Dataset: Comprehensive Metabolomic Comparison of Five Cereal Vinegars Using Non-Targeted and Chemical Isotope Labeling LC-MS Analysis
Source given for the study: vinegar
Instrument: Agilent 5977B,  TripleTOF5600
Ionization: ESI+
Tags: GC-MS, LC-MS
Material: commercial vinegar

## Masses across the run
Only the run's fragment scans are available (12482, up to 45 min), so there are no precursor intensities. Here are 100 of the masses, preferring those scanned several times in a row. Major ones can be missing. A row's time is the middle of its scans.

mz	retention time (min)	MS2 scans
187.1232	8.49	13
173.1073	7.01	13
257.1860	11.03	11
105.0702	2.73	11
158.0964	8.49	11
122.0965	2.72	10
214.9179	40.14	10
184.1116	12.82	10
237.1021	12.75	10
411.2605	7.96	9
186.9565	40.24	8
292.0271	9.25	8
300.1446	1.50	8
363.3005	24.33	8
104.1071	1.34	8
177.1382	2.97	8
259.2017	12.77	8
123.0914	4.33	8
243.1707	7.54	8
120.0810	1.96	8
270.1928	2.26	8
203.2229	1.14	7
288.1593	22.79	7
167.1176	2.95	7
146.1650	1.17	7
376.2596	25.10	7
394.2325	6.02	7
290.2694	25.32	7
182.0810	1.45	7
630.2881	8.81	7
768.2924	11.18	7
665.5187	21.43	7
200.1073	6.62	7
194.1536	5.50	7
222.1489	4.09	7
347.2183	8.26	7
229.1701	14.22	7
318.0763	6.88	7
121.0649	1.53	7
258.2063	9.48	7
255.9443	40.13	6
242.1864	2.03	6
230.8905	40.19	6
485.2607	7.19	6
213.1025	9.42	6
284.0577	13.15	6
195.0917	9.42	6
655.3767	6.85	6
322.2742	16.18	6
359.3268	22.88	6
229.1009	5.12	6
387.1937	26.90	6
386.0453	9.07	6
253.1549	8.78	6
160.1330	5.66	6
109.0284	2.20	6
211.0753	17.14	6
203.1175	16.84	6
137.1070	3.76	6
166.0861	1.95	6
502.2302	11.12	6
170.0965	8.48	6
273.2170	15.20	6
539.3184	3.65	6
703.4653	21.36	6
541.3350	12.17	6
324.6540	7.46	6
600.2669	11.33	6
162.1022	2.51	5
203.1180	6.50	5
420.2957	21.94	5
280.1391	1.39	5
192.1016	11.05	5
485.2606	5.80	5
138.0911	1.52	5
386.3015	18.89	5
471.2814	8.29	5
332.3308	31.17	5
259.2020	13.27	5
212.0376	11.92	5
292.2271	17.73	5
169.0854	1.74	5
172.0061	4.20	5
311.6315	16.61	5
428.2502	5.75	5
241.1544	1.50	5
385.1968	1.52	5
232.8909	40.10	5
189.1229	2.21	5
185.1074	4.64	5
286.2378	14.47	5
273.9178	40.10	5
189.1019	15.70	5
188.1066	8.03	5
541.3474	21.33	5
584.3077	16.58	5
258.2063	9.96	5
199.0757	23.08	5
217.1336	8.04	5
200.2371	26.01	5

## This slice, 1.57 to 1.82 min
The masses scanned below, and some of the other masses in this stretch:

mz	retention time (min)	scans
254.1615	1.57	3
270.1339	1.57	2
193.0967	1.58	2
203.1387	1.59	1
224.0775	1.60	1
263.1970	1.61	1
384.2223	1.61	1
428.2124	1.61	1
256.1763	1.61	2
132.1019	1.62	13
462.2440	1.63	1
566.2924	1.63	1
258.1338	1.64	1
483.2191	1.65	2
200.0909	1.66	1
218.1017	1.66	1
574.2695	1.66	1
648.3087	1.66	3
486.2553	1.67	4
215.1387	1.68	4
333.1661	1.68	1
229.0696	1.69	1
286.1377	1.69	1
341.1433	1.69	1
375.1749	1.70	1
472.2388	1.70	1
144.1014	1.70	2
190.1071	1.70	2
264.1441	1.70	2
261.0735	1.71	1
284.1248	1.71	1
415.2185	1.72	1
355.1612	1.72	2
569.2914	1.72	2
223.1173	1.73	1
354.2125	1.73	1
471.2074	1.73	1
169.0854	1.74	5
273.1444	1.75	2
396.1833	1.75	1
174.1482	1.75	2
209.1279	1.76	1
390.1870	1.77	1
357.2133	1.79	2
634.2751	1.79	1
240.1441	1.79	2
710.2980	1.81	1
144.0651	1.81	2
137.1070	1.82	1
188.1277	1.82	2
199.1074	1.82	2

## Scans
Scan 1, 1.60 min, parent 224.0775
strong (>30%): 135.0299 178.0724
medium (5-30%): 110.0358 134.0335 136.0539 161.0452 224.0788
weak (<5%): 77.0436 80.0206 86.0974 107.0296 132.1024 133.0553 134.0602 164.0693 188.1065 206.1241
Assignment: Ion C8H10N5O3+, likely [M+H]+ of C8H9N5O3; structure open. Confidence 0.98. Likely class: Carboxylic acids and derivatives.
Ranked candidates for C8H9N5O3 [M+H]+: 2-[(6-oxo-1,7-dihydropurin-2-yl)amino]propanoic acid, CC(Nc1nc2nc[nH]c2c(=O)[nH]1)C(=O)O (34%); CC1(O)Nc2nc3nc[nH]c3c(=O)n2C1O (4%); none of these (62%)

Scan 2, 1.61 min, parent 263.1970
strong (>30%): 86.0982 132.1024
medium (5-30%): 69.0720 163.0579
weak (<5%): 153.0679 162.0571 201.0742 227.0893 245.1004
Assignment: Ion formula probably C12H27N2O4+. Another ion of the same compound would help confirm this. Much of the strong signal is not assigned to this ion.

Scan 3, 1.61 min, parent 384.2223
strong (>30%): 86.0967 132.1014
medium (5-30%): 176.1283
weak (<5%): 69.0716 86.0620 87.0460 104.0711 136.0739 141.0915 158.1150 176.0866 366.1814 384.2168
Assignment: Candidate ion formulas, none certain: C16H34NO9+ 0.56. By mass alone: 86.0967 C5H12N+. Possible markers: 86.0967 (leucine or isoleucine immonium).

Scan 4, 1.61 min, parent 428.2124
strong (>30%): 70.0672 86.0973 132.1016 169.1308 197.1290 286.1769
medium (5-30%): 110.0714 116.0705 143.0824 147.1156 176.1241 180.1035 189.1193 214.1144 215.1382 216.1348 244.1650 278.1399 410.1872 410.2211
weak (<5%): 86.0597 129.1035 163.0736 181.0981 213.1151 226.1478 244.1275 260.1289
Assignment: By mass alone: 116.0705 C5H10NO2+, 86.0973 C5H12N+. Possible markers: 86.0973 (leucine or isoleucine immonium).

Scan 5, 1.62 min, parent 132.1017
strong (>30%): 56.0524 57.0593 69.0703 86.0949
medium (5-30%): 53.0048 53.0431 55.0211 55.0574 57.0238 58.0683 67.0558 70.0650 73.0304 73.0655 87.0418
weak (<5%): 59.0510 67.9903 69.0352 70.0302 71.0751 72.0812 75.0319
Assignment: Ion formula probably C6H14NO2+. This spectrum alone may not be enough to confirm it. Much of the strong signal is not assigned to this ion.

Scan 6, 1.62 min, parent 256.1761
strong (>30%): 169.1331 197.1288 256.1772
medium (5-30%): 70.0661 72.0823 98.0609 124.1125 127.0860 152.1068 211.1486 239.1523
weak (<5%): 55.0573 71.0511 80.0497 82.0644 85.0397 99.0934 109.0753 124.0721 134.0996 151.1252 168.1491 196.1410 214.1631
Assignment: Assigned ions: 197.1288 C10H17N2O2+, 169.1331 C9H17N2O+. Ion C11H22N5O2+, likely [M+H]+ of C11H21N5O2; structure open. Confidence 0.99. Likely class: Carboxylic acids and derivatives.
Ranked candidates for C11H21N5O2 [M+H]+: CC(C)C1NC(=O)C(CCCNC(=N)N)NC1=O (in silico) (20%); none of these (80%)

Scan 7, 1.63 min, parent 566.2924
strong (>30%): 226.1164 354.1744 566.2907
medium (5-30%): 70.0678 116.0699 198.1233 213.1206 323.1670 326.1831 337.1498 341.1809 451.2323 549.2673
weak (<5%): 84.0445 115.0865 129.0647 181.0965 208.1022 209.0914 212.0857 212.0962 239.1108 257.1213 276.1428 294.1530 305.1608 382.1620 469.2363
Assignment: By mass alone: 116.0699 C5H10NO2+, 115.0865 C5H11N2O+.

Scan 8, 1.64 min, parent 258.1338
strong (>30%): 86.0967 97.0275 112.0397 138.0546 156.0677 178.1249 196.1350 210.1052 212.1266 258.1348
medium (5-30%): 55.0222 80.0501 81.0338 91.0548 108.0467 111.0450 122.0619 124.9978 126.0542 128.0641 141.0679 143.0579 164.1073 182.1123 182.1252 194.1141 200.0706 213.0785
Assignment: Ion formula probably C12H20NO5+. May be an in-source fragment.

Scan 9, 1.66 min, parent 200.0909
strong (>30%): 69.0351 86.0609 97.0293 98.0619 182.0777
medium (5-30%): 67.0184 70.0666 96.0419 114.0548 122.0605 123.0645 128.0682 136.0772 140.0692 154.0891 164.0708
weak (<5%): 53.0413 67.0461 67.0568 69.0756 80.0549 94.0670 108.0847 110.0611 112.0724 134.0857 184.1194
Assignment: Ion formula probably C9H14NO4+. Another ion of the same compound would help confirm this. Confidence 0.77.

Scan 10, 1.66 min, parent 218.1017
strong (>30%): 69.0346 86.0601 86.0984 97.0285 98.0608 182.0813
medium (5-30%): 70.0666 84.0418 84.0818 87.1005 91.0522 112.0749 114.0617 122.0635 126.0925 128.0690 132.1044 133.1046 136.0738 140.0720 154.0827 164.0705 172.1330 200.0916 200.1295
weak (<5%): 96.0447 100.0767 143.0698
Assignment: Ion formula probably C9H16NO5+. Confidence 0.65.
Ranked candidates for C9H15NO5 [M+H]+: O=C1CCCN1CC1OC(O)C(O)C1O (in silico) (11%); none of these (89%)

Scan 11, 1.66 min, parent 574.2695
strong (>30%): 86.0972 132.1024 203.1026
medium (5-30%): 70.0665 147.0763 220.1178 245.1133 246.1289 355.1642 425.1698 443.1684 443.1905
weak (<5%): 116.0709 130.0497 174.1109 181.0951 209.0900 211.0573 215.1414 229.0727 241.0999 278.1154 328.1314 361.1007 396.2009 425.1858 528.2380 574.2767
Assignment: By mass alone: 147.0763 C5H11N2O3+, 86.0972 C5H12N+, 70.0665 C4H8N+. Possible markers: 86.0972 (leucine or isoleucine immonium).

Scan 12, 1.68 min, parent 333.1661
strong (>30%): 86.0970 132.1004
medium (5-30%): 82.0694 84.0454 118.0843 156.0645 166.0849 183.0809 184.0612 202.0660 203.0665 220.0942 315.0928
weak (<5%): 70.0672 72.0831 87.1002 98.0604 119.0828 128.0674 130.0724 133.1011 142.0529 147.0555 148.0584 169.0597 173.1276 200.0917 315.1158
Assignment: By mass alone: 86.0970 C5H12N+, 84.0454 C4H6NO+. Possible markers: 86.0970 (leucine or isoleucine immonium).

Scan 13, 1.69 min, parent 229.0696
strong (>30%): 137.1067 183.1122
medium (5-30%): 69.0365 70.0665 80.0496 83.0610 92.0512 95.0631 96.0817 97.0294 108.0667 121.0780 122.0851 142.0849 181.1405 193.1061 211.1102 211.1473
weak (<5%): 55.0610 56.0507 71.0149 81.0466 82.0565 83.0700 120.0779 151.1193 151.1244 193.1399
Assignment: By mass alone: 108.0667 C3H10NO3+, 83.0610 C4H7N2+, 80.0496 C5H6N+, 70.0665 C4H8N+. Possible markers: 70.0665 (proline immonium).

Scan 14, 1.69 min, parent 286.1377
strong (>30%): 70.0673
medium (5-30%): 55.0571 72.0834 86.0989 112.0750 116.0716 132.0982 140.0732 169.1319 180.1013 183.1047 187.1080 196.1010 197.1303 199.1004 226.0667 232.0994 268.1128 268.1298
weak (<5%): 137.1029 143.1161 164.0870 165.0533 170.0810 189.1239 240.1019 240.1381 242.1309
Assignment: Ion formula probably C12H20N3O5+. This spectrum alone may not be enough to confirm it. Much of the strong signal is not assigned to this ion.

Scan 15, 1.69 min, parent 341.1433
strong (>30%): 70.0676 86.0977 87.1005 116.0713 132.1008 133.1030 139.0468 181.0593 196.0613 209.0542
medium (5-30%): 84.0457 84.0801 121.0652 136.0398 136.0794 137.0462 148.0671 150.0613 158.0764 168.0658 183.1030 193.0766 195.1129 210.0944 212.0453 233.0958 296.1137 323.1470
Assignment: By mass alone: 116.0713 C5H10NO2+, 86.0977 C5H12N+, 84.0801 C5H10N+, 84.0457 C4H6NO+. Possible markers: 86.0977 (leucine or isoleucine immonium), 84.0457 (glutamate or glutamine fragment).

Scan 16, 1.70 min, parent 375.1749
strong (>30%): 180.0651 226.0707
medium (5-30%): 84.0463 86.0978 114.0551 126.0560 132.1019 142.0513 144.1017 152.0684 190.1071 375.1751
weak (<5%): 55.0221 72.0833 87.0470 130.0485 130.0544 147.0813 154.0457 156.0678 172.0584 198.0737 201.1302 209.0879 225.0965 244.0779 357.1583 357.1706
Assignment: By mass alone: 126.0560 C6H8NO2+, 114.0551 C5H8NO2+, 86.0978 C5H12N+. Possible markers: 86.0978 (leucine or isoleucine immonium).

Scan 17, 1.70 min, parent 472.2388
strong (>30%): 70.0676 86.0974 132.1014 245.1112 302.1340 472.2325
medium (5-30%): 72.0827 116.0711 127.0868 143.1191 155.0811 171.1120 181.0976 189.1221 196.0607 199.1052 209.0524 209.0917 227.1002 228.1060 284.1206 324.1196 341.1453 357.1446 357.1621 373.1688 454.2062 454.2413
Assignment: By mass alone: 143.1191 C7H15N2O+, 116.0711 C5H10NO2+, 86.0974 C5H12N+. Possible markers: 86.0974 (leucine or isoleucine immonium).

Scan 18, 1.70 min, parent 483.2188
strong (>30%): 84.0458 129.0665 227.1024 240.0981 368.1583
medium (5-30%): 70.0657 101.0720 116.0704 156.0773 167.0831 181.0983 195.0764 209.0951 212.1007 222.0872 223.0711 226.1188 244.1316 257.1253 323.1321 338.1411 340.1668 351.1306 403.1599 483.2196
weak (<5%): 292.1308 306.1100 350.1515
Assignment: Ion C20H31N6O8+, likely [M+H]+ of C20H30N6O8; structure open. Confidence 0.94.
Ranked candidates for C20H30N6O8 [M+H]+: NC(=O)CCC(NC(=O)C1CCC(=O)N1)C(=O)NC(CCC(N)=O)C(=O)N1CCCC1C(=O)O (in silico) (20%); none of these (80%)

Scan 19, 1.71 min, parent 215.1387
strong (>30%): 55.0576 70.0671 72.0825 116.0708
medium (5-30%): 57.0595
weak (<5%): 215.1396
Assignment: Composition C10H19N2O3+; not identified further. A better scan would help confirm this. Much of the strong signal is not assigned to this ion.

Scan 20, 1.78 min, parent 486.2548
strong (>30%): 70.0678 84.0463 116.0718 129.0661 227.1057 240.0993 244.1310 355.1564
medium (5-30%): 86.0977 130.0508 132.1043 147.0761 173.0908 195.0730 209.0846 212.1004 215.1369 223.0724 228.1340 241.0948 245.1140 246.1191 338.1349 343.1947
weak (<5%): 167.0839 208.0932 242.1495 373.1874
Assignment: Ion C21H36N5O8+, likely [M+H]+ of C21H35N5O8; structure open. A better scan would help confirm this. Confidence 0.89.

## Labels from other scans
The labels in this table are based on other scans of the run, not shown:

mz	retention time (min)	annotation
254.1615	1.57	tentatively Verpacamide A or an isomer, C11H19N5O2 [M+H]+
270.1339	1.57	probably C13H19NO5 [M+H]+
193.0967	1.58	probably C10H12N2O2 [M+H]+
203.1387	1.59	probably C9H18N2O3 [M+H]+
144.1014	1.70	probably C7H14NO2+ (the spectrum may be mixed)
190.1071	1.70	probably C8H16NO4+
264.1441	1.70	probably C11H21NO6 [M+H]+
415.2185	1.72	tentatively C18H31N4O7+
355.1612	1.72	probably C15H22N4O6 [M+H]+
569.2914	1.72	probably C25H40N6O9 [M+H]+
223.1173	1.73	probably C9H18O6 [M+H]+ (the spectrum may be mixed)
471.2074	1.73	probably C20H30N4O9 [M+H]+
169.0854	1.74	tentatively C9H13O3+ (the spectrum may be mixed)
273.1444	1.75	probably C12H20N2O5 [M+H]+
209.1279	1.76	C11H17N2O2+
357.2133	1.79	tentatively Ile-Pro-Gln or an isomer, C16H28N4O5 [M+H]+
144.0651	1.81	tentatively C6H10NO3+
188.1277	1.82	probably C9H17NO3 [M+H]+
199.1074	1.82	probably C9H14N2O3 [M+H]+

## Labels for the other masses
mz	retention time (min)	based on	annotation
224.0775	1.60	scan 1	probably C8H9N5O3 [M+H]+
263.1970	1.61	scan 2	tentatively C12H27N2O4+ (the spectrum may be mixed)
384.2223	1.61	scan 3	not assigned
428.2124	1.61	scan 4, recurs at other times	not assigned (perhaps background, or a peak's tail)
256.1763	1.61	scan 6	probably C11H21N5O2 [M+H]+
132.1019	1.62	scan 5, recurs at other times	tentatively C6H14NO2+ (the spectrum may be mixed) (perhaps background, or a peak's tail)
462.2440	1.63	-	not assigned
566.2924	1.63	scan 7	not assigned
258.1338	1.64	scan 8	tentatively C12H20NO5+
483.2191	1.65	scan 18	probably C20H30N6O8 [M+H]+
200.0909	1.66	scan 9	tentatively C9H14NO4+
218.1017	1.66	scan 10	tentatively C9H16NO5+
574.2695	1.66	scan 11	not assigned
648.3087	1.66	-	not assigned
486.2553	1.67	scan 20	probably C21H35N5O8 [M+H]+
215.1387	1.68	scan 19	probably C10H19N2O3+ (the spectrum may be mixed)
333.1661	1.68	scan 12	not assigned
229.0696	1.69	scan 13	not assigned
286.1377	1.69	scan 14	tentatively C12H20N3O5+ (the spectrum may be mixed)
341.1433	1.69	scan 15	not assigned
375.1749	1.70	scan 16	not assigned
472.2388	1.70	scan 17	not assigned
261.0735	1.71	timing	probably [M+K]+ of the molecule that gives 223.1173 (C9H18O6)
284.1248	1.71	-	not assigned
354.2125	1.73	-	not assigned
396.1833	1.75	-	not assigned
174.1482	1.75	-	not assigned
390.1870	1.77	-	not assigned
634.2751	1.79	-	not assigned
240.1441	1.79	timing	probably [M+NH4]+ of the molecule that gives 223.1173 (C9H18O6)
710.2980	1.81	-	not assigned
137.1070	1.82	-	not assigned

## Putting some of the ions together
- At 1.73 min, 3 masses probably come from one molecule, C9H18O6: 223.1173 [M+H]+, 240.1441 [M+NH4]+ and 261.0735 [M+K]+.